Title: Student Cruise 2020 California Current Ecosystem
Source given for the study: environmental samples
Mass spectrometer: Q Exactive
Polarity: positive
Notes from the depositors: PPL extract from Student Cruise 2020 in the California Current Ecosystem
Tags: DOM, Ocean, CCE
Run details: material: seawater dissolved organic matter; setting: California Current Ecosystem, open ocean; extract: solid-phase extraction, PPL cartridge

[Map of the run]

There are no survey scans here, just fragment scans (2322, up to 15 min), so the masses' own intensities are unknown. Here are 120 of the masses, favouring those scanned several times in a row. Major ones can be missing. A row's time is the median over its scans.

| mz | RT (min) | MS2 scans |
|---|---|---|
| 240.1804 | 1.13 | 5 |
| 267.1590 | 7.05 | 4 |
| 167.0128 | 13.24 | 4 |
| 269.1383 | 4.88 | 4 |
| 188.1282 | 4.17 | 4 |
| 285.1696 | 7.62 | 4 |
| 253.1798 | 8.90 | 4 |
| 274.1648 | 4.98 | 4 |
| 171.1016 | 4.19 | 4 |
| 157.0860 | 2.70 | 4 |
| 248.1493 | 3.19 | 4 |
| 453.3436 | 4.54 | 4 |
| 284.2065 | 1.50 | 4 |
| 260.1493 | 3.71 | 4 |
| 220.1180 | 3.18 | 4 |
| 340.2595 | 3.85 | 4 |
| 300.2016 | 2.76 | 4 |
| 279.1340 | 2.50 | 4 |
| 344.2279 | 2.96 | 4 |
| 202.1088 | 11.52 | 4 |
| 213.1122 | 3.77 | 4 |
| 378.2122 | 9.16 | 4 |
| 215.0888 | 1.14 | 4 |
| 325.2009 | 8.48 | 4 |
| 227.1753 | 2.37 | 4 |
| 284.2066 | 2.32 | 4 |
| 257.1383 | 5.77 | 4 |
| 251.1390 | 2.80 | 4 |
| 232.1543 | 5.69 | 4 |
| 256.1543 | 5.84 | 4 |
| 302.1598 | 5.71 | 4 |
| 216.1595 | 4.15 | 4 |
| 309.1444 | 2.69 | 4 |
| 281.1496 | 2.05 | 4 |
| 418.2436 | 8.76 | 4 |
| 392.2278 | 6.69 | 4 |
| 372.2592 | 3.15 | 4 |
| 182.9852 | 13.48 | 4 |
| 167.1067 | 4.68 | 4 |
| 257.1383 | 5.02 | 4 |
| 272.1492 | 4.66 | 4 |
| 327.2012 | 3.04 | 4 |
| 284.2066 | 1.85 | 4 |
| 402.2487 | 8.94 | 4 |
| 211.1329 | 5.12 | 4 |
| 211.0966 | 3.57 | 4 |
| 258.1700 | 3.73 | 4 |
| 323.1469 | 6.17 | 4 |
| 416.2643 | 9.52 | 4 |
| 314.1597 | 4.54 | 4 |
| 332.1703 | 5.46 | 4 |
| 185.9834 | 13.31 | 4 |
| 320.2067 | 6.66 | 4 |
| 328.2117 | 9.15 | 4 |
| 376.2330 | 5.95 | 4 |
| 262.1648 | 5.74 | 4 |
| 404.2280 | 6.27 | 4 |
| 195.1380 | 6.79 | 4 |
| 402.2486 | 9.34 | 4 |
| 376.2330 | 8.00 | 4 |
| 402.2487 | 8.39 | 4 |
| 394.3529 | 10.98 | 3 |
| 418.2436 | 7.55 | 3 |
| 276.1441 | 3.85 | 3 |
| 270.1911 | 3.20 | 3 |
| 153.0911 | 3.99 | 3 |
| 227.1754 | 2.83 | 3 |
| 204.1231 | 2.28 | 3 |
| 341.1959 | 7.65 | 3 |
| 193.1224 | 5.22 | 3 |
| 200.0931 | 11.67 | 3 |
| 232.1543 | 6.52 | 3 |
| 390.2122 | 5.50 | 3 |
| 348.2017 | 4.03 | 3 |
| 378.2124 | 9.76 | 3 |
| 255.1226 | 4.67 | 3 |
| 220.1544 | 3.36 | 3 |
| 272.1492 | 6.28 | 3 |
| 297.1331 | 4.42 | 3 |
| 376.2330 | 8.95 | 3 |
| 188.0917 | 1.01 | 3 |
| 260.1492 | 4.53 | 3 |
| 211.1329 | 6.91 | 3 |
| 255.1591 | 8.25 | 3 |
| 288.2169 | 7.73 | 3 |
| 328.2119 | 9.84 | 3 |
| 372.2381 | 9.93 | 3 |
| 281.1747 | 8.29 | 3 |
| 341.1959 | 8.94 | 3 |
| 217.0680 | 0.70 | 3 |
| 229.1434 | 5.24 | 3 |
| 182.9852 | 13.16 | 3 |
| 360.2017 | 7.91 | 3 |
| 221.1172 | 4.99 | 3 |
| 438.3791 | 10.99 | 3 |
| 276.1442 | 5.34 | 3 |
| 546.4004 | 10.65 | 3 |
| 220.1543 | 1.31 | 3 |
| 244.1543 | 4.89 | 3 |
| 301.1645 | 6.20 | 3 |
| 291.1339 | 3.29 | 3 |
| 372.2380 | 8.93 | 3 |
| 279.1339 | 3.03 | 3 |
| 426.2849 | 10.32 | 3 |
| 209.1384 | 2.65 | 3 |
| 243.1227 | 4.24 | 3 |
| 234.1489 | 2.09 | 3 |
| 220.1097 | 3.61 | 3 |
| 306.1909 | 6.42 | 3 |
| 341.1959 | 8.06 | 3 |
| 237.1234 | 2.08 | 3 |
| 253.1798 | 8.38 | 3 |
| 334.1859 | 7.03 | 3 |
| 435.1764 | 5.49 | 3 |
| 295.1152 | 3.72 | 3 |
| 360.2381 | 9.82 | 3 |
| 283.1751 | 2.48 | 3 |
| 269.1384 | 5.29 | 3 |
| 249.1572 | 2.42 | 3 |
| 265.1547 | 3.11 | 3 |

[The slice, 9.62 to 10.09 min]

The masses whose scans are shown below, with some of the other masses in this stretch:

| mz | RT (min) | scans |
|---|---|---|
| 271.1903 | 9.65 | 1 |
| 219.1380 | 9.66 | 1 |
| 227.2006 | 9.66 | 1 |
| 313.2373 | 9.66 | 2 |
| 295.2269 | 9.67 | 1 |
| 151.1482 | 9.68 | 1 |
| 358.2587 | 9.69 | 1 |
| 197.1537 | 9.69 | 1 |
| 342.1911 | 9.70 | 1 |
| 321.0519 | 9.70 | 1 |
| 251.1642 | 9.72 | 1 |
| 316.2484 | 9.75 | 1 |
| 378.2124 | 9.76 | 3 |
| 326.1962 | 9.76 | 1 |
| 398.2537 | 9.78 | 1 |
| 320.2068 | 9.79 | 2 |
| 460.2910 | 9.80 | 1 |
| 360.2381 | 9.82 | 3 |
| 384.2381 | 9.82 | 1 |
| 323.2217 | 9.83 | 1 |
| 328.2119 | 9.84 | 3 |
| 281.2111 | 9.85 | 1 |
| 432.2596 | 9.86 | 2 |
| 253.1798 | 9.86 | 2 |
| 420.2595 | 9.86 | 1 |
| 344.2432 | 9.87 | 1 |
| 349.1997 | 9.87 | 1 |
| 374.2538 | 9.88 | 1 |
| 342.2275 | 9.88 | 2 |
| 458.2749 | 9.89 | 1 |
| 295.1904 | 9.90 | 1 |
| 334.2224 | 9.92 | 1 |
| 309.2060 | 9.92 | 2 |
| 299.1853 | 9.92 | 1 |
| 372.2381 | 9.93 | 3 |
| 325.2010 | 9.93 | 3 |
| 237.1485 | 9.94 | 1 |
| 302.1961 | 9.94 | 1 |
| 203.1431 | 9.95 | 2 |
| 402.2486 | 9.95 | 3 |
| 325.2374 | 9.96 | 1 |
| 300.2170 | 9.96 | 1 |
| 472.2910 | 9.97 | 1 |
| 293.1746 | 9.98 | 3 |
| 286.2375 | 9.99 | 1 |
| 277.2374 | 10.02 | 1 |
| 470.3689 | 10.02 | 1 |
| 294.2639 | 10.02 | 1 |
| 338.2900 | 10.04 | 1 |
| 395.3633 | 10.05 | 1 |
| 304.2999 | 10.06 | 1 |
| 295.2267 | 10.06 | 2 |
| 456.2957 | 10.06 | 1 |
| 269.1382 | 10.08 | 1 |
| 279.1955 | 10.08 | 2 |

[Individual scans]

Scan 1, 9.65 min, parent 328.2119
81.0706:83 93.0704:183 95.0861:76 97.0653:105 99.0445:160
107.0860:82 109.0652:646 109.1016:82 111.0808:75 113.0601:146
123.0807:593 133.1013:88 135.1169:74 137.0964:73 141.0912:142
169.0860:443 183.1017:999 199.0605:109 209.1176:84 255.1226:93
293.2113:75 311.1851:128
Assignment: Composition C17H30NO5+; not identified further.
Fragment ions: 81.0706 C6H9+; 93.0704 C7H9+; 95.0861 C7H11+; 97.0653 C6H9O+; 99.0445 C5H7O2+; 107.0860 C8H11+; 109.0652 C7H9O+; 109.1016 C8H13+; 111.0808 C7H11O+; 113.0601 C6H9O2+; 133.1013 C10H13+; 135.1169 C10H15+; 141.0912 C8H13O2+; 169.0860 C9H13O3+; 183.1017 C10H15O3+; 199.0605 C9H11O5+; 209.1176 C12H17O3+

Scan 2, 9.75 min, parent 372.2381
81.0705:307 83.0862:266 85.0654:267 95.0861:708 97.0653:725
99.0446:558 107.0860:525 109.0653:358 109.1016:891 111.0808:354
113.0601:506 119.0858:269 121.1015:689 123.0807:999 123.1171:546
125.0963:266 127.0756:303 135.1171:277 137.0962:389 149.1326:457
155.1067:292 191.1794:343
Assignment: Candidate ion formulas, none certain: C19H34NO6+ 0.86. Under C19H34NO6+: assigned ions: 191.1794 C14H23+, 155.1067 C9H15O2+, 149.1326 C11H17+, 135.1171 C10H15+, 127.0756 C7H11O2+, 125.0963 C8H13O+, 123.1171 C9H15+, 119.0858 C9H11+, 113.0601 C6H9O2+, 111.0808 C7H11O+, 109.1016 C8H13+, 109.0653 C7H9O+, 107.0860 C8H11+, 99.0446 C5H7O2+, 97.0653 C6H9O+, 95.0861 C7H11+, 85.0654 C5H9O+, 83.0862 C6H11+, 81.0705 C6H9+.

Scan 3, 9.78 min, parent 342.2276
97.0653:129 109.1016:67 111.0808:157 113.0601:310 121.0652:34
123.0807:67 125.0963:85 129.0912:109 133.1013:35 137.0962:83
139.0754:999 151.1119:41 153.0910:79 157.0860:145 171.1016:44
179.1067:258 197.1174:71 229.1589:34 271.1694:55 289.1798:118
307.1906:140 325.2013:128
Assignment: Composition C18H32NO5+; not identified further.
Fragment ions: 97.0653 C6H9O+; 109.1016 C8H13+; 111.0808 C7H11O+; 113.0601 C6H9O2+; 125.0963 C8H13O+; 129.0912 C7H13O2+; 139.0754 C8H11O2+; 151.1119 C10H15O+; 153.0910 C9H13O2+; 157.0860 C8H13O3+; 171.1016 C9H15O3+; 179.1067 C11H15O2+; 197.1174 C11H17O3+; 271.1694 C18H23O2+; 307.1906 C18H27O4+ (loss of H2O + NH3); 325.2013 C18H29O5+ (loss of NH3)

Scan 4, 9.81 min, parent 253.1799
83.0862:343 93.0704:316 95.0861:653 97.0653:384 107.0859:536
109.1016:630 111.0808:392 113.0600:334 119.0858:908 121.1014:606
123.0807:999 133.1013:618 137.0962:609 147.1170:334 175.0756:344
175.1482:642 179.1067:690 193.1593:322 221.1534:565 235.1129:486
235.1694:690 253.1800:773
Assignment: C15H25O3+; most likely C15H24O3 as [M+H]+. No structure assigned.
Fragment ions: 83.0862 C6H11+; 93.0704 C7H9+; 95.0861 C7H11+; 97.0653 C6H9O+; 107.0859 C8H11+; 109.1016 C8H13+; 111.0808 C7H11O+; 113.0600 C6H9O2+; 119.0858 C9H11+; 133.1013 C10H13+; 147.1170 C11H15+; 175.1482 C13H19+ (loss of C2H6O3); 179.1067 C11H15O2+ (loss of C4H10O); 193.1593 C13H21O+ (loss of C2H4O2); 221.1534 C14H21O2+ (loss of CH4O); 235.1694 C15H23O2+ (loss of H2O); 253.1800 precursor

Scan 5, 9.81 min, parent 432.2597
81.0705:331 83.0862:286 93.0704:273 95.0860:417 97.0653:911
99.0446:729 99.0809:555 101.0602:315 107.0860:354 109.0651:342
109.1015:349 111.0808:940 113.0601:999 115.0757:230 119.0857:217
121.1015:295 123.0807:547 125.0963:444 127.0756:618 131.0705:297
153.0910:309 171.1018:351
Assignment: C21H38NO8+; most likely C21H34O8 as [M+NH4]+. No structure assigned.
Fragment ions: 81.0705 C6H9+; 83.0862 C6H11+; 93.0704 C7H9+; 95.0860 C7H11+; 97.0653 C6H9O+; 99.0446 C5H7O2+; 99.0809 C6H11O+; 101.0602 C5H9O2+; 107.0860 C8H11+; 109.0651 C7H9O+; 109.1015 C8H13+; 111.0808 C7H11O+; 113.0601 C6H9O2+; 115.0757 C6H11O2+; 119.0857 C9H11+; 125.0963 C8H13O+; 127.0756 C7H11O2+; 131.0705 C6H11O3+; 153.0910 C9H13O2+; 171.1018 C9H15O3+

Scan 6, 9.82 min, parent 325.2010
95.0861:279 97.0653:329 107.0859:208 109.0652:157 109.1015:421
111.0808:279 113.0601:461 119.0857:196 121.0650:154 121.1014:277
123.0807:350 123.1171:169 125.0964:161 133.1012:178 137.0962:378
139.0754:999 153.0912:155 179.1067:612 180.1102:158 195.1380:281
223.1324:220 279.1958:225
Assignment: C18H29O5+; most likely C18H28O5 as [M+H]+. No structure assigned.
Fragment ions: 95.0861 C7H11+; 97.0653 C6H9O+; 107.0859 C8H11+; 109.0652 C7H9O+; 109.1015 C8H13+; 111.0808 C7H11O+; 113.0601 C6H9O2+; 119.0857 C9H11+; 121.0650 C8H9O+; 123.1171 C9H15+; 125.0964 C8H13O+; 133.1012 C10H13+; 139.0754 C8H11O2+; 153.0912 C9H13O2+; 179.1067 C11H15O2+; 195.1380 C12H19O2+; 279.1958 C17H27O3+ (loss of CH2O2)
Chance of each structure for C18H28O5 [M+H]+: Hymeglusin, CC(=CC(=O)O)C=C(C)CC(C)CCCCC1OC(=O)C1CO 40%; CC(=CC(=O)O)C=C(C)C(C)CCCCCC1OC(=O)C1CO 5%; CC(=O)OC1OC2OC3(C)CCC4C(C)CCC(C1C)C24CO3 4%; CC(C)C1C(=O)OC2OC3(C)CCC4C(C)CCC1(C)C24OO3 4%; not listed 47%

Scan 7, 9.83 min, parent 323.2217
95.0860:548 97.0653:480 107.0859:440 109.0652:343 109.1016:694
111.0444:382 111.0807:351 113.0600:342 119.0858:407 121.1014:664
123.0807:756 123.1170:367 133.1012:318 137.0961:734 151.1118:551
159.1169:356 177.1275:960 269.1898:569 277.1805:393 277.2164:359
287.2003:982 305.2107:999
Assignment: Composition C19H31O4+; not identified further.
Fragment ions: 95.0860 C7H11+; 97.0653 C6H9O+; 107.0859 C8H11+; 109.0652 C7H9O+; 109.1016 C8H13+; 111.0444 C6H7O2+; 111.0807 C7H11O+; 113.0600 C6H9O2+; 119.0858 C9H11+; 123.1170 C9H15+; 133.1012 C10H13+; 151.1118 C10H15O+; 159.1169 C12H15+; 177.1275 C12H17O+; 277.1805 C17H25O3+ (loss of C2H6O); 277.2164 C18H29O2+ (loss of CH2O2)

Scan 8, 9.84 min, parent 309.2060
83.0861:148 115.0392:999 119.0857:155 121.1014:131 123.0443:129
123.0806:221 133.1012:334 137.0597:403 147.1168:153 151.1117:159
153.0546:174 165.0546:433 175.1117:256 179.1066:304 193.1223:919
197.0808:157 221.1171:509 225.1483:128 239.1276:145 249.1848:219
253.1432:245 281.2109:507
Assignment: Composition C18H29O4+; not identified further.
Fragment ions: 83.0861 C6H11+; 115.0392 C5H7O3+; 119.0857 C9H11+; 123.0443 C7H7O2+; 133.1012 C10H13+; 137.0597 C8H9O2+; 147.1168 C11H15+; 151.1117 C10H15O+; 153.0546 C8H9O3+; 165.0546 C9H9O3+; 175.1117 C12H15O+; 179.1066 C11H15O2+; 193.1223 C12H17O2+; 197.0808 C10H13O4+; 221.1171 C13H17O3+ (loss of C5H12O)

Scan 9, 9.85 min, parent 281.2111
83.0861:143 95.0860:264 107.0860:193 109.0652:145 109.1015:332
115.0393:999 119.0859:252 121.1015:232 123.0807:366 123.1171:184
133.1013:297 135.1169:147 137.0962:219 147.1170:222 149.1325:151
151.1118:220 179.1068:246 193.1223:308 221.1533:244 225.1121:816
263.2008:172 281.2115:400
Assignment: Composition C17H29O3+; not identified further.
Fragment ions: 83.0861 C6H11+; 95.0860 C7H11+; 107.0860 C8H11+; 109.0652 C7H9O+; 109.1015 C8H13+; 115.0393 C5H7O3+; 119.0859 C9H11+; 123.1171 C9H15+; 133.1013 C10H13+; 135.1169 C10H15+; 147.1170 C11H15+; 149.1325 C11H17+; 151.1118 C10H15O+; 179.1068 C11H15O2+; 193.1223 C12H17O2+ (loss of C5H12O); 263.2008 C17H27O2+ (loss of H2O); 281.2115 precursor

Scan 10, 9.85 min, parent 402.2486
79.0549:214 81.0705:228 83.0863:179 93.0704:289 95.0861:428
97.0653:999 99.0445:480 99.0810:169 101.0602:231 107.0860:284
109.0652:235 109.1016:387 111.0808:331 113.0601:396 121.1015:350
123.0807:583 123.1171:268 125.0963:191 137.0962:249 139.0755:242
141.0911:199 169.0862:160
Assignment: Best ion formula, uncertain: C20H36NO7+.
Fragment ions: 79.0549 C6H7+; 81.0705 C6H9+; 83.0863 C6H11+; 93.0704 C7H9+; 95.0861 C7H11+; 97.0653 C6H9O+; 99.0445 C5H7O2+; 99.0810 C6H11O+; 101.0602 C5H9O2+; 107.0860 C8H11+; 109.0652 C7H9O+; 109.1016 C8H13+; 111.0808 C7H11O+; 113.0601 C6H9O2+; 123.1171 C9H15+; 125.0963 C8H13O+; 139.0755 C8H11O2+; 141.0911 C8H13O2+; 169.0862 C9H13O3+

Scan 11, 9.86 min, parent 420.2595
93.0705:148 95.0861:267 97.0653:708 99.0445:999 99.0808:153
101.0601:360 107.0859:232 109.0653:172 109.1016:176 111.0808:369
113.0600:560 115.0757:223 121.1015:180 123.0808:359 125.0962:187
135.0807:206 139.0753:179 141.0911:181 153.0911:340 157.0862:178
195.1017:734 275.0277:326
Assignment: Best ion formula, uncertain: C20H38NO8+. This ion alone may not settle the call.
Fragment ions: 93.0705 C7H9+; 95.0861 C7H11+; 97.0653 C6H9O+; 99.0445 C5H7O2+; 99.0808 C6H11O+; 101.0601 C5H9O2+; 107.0859 C8H11+; 109.0653 C7H9O+; 109.1016 C8H13+; 111.0808 C7H11O+; 113.0600 C6H9O2+; 115.0757 C6H11O2+; 125.0962 C8H13O+; 135.0807 C9H11O+; 139.0753 C8H11O2+; 141.0911 C8H13O2+; 153.0911 C9H13O2+; 157.0862 C8H13O3+; 195.1017 C11H15O3+

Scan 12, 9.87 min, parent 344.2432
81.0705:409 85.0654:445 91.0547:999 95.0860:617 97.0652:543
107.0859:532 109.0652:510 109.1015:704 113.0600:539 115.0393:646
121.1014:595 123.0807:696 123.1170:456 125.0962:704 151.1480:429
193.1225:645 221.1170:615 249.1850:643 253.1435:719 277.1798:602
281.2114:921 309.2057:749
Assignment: Best ion formula, uncertain: C18H34NO5+.
Fragment ions: 81.0705 C6H9+; 85.0654 C5H9O+; 91.0547 C7H7+; 95.0860 C7H11+; 97.0652 C6H9O+; 107.0859 C8H11+; 109.0652 C7H9O+; 109.1015 C8H13+; 113.0600 C6H9O2+; 115.0393 C5H7O3+; 123.1170 C9H15+; 125.0962 C8H13O+; 151.1480 C11H19+; 249.1850 C16H25O2+; 277.1798 C17H25O3+; 281.2114 C17H29O3+ (loss of CH5NO2)

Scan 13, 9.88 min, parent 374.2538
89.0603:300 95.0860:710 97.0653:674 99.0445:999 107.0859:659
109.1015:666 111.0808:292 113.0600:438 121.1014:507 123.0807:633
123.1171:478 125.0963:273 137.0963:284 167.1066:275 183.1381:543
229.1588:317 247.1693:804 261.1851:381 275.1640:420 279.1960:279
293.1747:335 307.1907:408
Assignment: C19H36NO6+; most likely C19H32O6 as [M+NH4]+. No structure assigned.
Fragment ions: 89.0603 C4H9O2+; 95.0860 C7H11+; 97.0653 C6H9O+; 99.0445 C5H7O2+; 107.0859 C8H11+; 109.1015 C8H13+; 111.0808 C7H11O+; 113.0600 C6H9O2+; 123.1171 C9H15+; 125.0963 C8H13O+; 167.1066 C10H15O2+; 183.1381 C11H19O2+; 229.1588 C16H21O+; 247.1693 C16H23O2+; 261.1851 C17H25O2+; 279.1960 C17H27O3+; 307.1907 C18H27O4+

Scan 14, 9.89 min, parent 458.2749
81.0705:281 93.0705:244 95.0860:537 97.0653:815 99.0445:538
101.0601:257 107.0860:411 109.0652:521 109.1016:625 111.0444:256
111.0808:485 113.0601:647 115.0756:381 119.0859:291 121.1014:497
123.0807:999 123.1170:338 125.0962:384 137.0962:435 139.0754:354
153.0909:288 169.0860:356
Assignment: C23H40NO8+; most likely C23H36O8 as [M+NH4]+. No structure assigned.
Fragment ions: 81.0705 C6H9+; 93.0705 C7H9+; 95.0860 C7H11+; 97.0653 C6H9O+; 99.0445 C5H7O2+; 101.0601 C5H9O2+; 107.0860 C8H11+; 109.0652 C7H9O+; 109.1016 C8H13+; 111.0444 C6H7O2+; 111.0808 C7H11O+; 113.0601 C6H9O2+; 115.0756 C6H11O2+; 119.0859 C9H11+; 123.1170 C9H15+; 125.0962 C8H13O+; 139.0754 C8H11O2+; 153.0909 C9H13O2+; 169.0860 C9H13O3+

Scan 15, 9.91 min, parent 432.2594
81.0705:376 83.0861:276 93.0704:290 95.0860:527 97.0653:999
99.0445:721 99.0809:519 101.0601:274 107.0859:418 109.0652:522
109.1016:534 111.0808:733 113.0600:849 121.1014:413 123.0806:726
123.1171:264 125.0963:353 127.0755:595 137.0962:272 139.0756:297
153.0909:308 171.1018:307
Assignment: C21H38NO8+; most likely C21H34O8 as [M+NH4]+. No structure assigned.
Fragment ions: 81.0705 C6H9+; 83.0861 C6H11+; 93.0704 C7H9+; 95.0860 C7H11+; 97.0653 C6H9O+; 99.0445 C5H7O2+; 99.0809 C6H11O+; 101.0601 C5H9O2+; 107.0859 C8H11+; 109.0652 C7H9O+; 109.1016 C8H13+; 111.0808 C7H11O+; 113.0600 C6H9O2+; 123.1171 C9H15+; 125.0963 C8H13O+; 127.0755 C7H11O2+; 139.0756 C8H11O2+; 153.0909 C9H13O2+; 171.1018 C9H15O3+

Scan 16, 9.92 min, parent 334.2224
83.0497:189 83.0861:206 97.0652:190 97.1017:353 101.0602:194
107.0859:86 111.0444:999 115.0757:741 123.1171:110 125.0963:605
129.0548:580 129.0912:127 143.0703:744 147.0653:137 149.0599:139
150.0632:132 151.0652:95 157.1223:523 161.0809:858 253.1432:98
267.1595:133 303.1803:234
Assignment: C16H32NO6+; most likely C16H28O6 as [M+NH4]+. No structure assigned. Likely class: Fatty Acyls.
Fragment ions: 83.0497 C5H7O+; 83.0861 C6H11+; 97.0652 C6H9O+; 97.1017 C7H13+; 101.0602 C5H9O2+; 107.0859 C8H11+; 111.0444 C6H7O2+; 115.0757 C6H11O2+; 123.1171 C9H15+; 125.0963 C8H13O+; 129.0548 C6H9O3+; 129.0912 C7H13O2+; 143.0703 C7H11O3+; 147.0653 C6H11O4+; 149.0599 C9H9O2+; 157.1223 C9H17O2+; 161.0809 C7H13O4+; 267.1595 C15H23O4+

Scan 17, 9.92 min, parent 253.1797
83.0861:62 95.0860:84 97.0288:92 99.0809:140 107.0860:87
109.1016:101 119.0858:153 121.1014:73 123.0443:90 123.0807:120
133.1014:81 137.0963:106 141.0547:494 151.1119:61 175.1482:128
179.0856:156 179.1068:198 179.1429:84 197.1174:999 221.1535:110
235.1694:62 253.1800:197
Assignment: C15H25O3+; most likely C15H24O3 as [M+H]+. No structure assigned.
Fragment ions: 83.0861 C6H11+; 95.0860 C7H11+; 97.0288 C5H5O2+; 99.0809 C6H11O+; 107.0860 C8H11+; 109.1016 C8H13+; 119.0858 C9H11+; 123.0443 C7H7O2+; 133.1014 C10H13+; 141.0547 C7H9O3+; 151.1119 C10H15O+; 175.1482 C13H19+ (loss of C2H6O3); 179.1068 C11H15O2+ (loss of C4H10O); 179.1429 C12H19O+ (loss of C3H6O2); 197.1174 C11H17O3+ (loss of C4H8); 221.1535 C14H21O2+ (loss of CH4O); 235.1694 C15H23O2+ (loss of H2O); 253.1800 precursor

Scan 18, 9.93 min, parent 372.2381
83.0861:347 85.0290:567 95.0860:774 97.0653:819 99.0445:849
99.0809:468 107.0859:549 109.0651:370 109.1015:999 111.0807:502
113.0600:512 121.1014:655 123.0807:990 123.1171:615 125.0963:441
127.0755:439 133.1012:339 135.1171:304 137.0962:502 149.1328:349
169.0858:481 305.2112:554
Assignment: C19H34NO6+; most likely C19H30O6 as [M+NH4]+. No structure assigned.
Fragment ions: 83.0861 C6H11+; 85.0290 C4H5O2+; 95.0860 C7H11+; 97.0653 C6H9O+; 99.0445 C5H7O2+; 99.0809 C6H11O+; 107.0859 C8H11+; 109.0651 C7H9O+; 109.1015 C8H13+; 111.0807 C7H11O+; 113.0600 C6H9O2+; 123.1171 C9H15+; 125.0963 C8H13O+; 127.0755 C7H11O2+; 133.1012 C10H13+; 135.1171 C10H15+; 149.1328 C11H17+; 169.0858 C9H13O3+

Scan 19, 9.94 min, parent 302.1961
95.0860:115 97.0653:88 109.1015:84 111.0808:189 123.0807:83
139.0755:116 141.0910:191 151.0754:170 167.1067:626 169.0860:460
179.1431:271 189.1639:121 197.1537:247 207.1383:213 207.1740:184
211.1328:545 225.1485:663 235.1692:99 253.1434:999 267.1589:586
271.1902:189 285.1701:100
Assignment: C15H28NO5+; most likely C15H24O5 as [M+NH4]+. No structure assigned.
Fragment ions: 95.0860 C7H11+; 97.0653 C6H9O+; 109.1015 C8H13+; 111.0808 C7H11O+; 139.0755 C8H11O2+; 141.0910 C8H13O2+; 151.0754 C9H11O2+; 167.1067 C10H15O2+; 169.0860 C9H13O3+; 179.1431 C12H19O+; 189.1639 C14H21+; 197.1537 C12H21O2+; 207.1383 C13H19O2+; 211.1328 C12H19O3+ (loss of C3H9NO2); 225.1485 C13H21O3+ (loss of C2H7NO2); 253.1434 C14H21O4+; 285.1701 C15H25O5+ (loss of NH3)

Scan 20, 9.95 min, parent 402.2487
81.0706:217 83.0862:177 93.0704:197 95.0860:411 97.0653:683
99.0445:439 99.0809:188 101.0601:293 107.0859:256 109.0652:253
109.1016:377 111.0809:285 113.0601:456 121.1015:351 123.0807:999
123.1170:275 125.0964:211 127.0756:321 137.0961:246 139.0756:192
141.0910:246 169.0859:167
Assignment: Best ion formula, uncertain: C20H36NO7+.
Fragment ions: 81.0706 C6H9+; 83.0862 C6H11+; 93.0704 C7H9+; 95.0860 C7H11+; 97.0653 C6H9O+; 99.0445 C5H7O2+; 99.0809 C6H11O+; 101.0601 C5H9O2+; 107.0859 C8H11+; 109.0652 C7H9O+; 109.1016 C8H13+; 111.0809 C7H11O+; 113.0601 C6H9O2+; 123.1170 C9H15+; 125.0964 C8H13O+; 127.0756 C7H11O2+; 139.0756 C8H11O2+; 141.0910 C8H13O2+; 169.0859 C9H13O3+

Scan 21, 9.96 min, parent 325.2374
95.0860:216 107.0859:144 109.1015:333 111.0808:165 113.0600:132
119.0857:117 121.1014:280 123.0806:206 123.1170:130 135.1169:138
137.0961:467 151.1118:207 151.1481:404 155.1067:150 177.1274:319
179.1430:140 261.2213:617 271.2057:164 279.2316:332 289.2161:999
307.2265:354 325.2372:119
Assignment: Composition C19H33O4+; not identified further.
Fragment ions: 95.0860 C7H11+; 107.0859 C8H11+; 109.1015 C8H13+; 111.0808 C7H11O+; 113.0600 C6H9O2+; 119.0857 C9H11+; 123.1170 C9H15+; 135.1169 C10H15+; 151.1118 C10H15O+; 151.1481 C11H19+; 155.1067 C9H15O2+; 177.1274 C12H17O+; 179.1430 C12H19O+; 261.2213 C18H29O+ (loss of CH2O2 + H2O); 271.2057 C19H27O+ (loss of 3 H2O); 325.2372 precursor

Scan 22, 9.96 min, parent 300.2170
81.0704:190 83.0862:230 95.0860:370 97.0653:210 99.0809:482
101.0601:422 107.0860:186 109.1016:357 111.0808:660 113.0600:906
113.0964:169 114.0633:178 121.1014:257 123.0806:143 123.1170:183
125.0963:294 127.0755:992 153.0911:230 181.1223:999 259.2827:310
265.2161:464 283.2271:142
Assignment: C16H30NO4+; most likely C16H26O4 as [M+NH4]+. No structure assigned.
Fragment ions: 81.0704 C6H9+; 83.0862 C6H11+; 95.0860 C7H11+; 97.0653 C6H9O+; 99.0809 C6H11O+; 101.0601 C5H9O2+; 107.0860 C8H11+; 109.1016 C8H13+; 111.0808 C7H11O+; 113.0600 C6H9O2+; 113.0964 C7H13O+; 123.1170 C9H15+; 125.0963 C8H13O+; 127.0755 C7H11O2+; 153.0911 C9H13O2+; 181.1223 C11H17O2+

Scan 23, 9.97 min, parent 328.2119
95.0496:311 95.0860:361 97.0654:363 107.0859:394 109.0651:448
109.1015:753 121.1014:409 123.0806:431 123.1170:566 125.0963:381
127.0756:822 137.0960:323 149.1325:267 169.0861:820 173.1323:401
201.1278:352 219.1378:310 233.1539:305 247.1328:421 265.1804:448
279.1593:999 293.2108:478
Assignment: C17H30NO5+; most likely C17H26O5 as [M+NH4]+. No structure assigned.
Fragment ions: 95.0496 C6H7O+; 95.0860 C7H11+; 97.0654 C6H9O+; 107.0859 C8H11+; 109.0651 C7H9O+; 109.1015 C8H13+; 123.1170 C9H15+; 125.0963 C8H13O+; 127.0756 C7H11O2+; 149.1325 C11H17+; 169.0861 C9H13O3+; 173.1323 C13H17+; 201.1278 C14H17O+; 219.1378 C14H19O2+; 233.1539 C15H21O2+; 247.1328 C15H19O3+; 265.1804 C16H25O3+ (loss of CH5NO2); 279.1593 C16H23O4+

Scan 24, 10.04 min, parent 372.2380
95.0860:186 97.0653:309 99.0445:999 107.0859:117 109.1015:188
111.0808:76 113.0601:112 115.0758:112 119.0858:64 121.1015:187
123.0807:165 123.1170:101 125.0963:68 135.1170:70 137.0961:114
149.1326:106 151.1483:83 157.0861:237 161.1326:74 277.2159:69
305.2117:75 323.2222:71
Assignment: C19H34NO6+; most likely C19H30O6 as [M+NH4]+. No structure assigned.
Fragment ions: 95.0860 C7H11+; 97.0653 C6H9O+; 99.0445 C5H7O2+; 107.0859 C8H11+; 109.1015 C8H13+; 111.0808 C7H11O+; 113.0601 C6H9O2+; 115.0758 C6H11O2+; 119.0858 C9H11+; 123.1170 C9H15+; 125.0963 C8H13O+; 135.1170 C10H15+; 149.1326 C11H17+; 151.1483 C11H19+; 157.0861 C8H13O3+; 161.1326 C12H17+

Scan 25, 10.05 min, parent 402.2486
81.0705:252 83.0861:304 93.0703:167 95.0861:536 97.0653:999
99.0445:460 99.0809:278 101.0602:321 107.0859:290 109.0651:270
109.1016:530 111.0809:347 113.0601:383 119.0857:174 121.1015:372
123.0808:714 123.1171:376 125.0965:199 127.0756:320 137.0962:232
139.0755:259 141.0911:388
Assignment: Best ion formula, uncertain: C20H36NO7+.
Fragment ions: 81.0705 C6H9+; 83.0861 C6H11+; 93.0703 C7H9+; 95.0861 C7H11+; 97.0653 C6H9O+; 99.0445 C5H7O2+; 99.0809 C6H11O+; 101.0602 C5H9O2+; 107.0859 C8H11+; 109.0651 C7H9O+; 109.1016 C8H13+; 111.0809 C7H11O+; 113.0601 C6H9O2+; 119.0857 C9H11+; 123.1171 C9H15+; 125.0965 C8H13O+; 127.0756 C7H11O2+; 139.0755 C8H11O2+; 141.0911 C8H13O2+

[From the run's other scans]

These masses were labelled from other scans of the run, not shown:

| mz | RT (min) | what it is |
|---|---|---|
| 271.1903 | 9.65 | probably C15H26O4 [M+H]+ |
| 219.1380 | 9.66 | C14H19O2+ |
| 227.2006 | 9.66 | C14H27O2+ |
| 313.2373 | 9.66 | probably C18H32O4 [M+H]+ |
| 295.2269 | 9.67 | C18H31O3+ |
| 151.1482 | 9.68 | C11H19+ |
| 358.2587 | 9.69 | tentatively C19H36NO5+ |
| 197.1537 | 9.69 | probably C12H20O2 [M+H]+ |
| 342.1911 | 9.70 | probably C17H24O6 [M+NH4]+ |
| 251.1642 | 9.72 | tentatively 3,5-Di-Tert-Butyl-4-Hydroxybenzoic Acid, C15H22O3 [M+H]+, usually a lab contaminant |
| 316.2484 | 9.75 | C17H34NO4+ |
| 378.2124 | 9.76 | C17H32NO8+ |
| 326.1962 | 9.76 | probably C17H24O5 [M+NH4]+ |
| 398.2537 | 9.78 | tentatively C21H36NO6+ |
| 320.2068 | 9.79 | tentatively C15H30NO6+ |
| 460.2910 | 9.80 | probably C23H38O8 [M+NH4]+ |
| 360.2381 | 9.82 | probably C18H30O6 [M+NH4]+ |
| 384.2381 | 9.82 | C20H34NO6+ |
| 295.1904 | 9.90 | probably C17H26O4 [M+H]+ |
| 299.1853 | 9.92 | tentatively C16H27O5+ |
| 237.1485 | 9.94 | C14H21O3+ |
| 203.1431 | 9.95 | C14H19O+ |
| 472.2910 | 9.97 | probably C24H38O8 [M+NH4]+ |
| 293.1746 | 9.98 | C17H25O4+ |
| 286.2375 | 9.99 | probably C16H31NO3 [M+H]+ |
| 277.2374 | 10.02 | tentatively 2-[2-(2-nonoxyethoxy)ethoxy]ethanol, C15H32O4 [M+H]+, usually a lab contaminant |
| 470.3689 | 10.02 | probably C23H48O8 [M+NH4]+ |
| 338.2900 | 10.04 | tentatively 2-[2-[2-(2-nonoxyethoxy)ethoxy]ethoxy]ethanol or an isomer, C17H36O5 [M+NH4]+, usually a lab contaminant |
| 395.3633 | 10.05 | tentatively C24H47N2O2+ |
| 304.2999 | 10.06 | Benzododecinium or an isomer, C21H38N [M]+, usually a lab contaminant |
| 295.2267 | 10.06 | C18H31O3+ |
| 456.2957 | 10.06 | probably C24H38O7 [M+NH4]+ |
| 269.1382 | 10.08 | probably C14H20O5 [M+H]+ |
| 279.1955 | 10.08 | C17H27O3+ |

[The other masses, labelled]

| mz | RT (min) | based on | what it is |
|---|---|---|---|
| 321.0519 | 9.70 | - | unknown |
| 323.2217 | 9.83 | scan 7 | C19H31O4+ |
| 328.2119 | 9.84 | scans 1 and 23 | probably C17H26O5 [M+NH4]+ |
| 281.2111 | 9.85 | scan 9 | C17H29O3+ |
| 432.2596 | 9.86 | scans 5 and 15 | probably C21H34O8 [M+NH4]+ |
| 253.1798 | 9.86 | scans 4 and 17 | probably C15H24O3 [M+H]+ |
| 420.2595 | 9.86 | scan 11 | tentatively C20H38NO8+ |
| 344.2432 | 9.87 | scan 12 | tentatively C18H34NO5+ |
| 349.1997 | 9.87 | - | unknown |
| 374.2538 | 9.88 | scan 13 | probably C19H32O6 [M+NH4]+ |
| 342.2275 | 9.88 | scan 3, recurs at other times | C18H32NO5+ (perhaps background, or a peak's tail) |
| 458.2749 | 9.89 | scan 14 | probably C23H36O8 [M+NH4]+ |
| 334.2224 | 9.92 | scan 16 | probably C16H28O6 [M+NH4]+ |
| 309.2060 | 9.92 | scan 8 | C18H29O4+ |
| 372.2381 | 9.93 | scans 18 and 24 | probably C19H30O6 [M+NH4]+ |
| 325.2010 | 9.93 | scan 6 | probably C18H28O5 [M+H]+ |
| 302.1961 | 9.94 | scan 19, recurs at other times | probably C15H24O5 [M+NH4]+ (perhaps background, or a peak's tail) |
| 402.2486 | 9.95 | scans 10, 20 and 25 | tentatively C20H36NO7+ |
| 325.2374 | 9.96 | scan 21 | C19H33O4+ |
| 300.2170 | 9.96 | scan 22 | probably C16H26O4 [M+NH4]+ |
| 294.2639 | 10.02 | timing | probably [M+NH4]+ of the molecule that gives 277.2374 (tentatively 2-[2-(2-nonoxyethoxy)ethoxy]ethanol), usually a lab contaminant |

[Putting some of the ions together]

- At 10.02 min, 2 masses probably come from one molecule, tentatively 2-[2-(2-nonoxyethoxy)ethoxy]ethanol (C15H32O4), usually a lab contaminant: 277.2374 [M+H]+ and 294.2639 [M+NH4]+.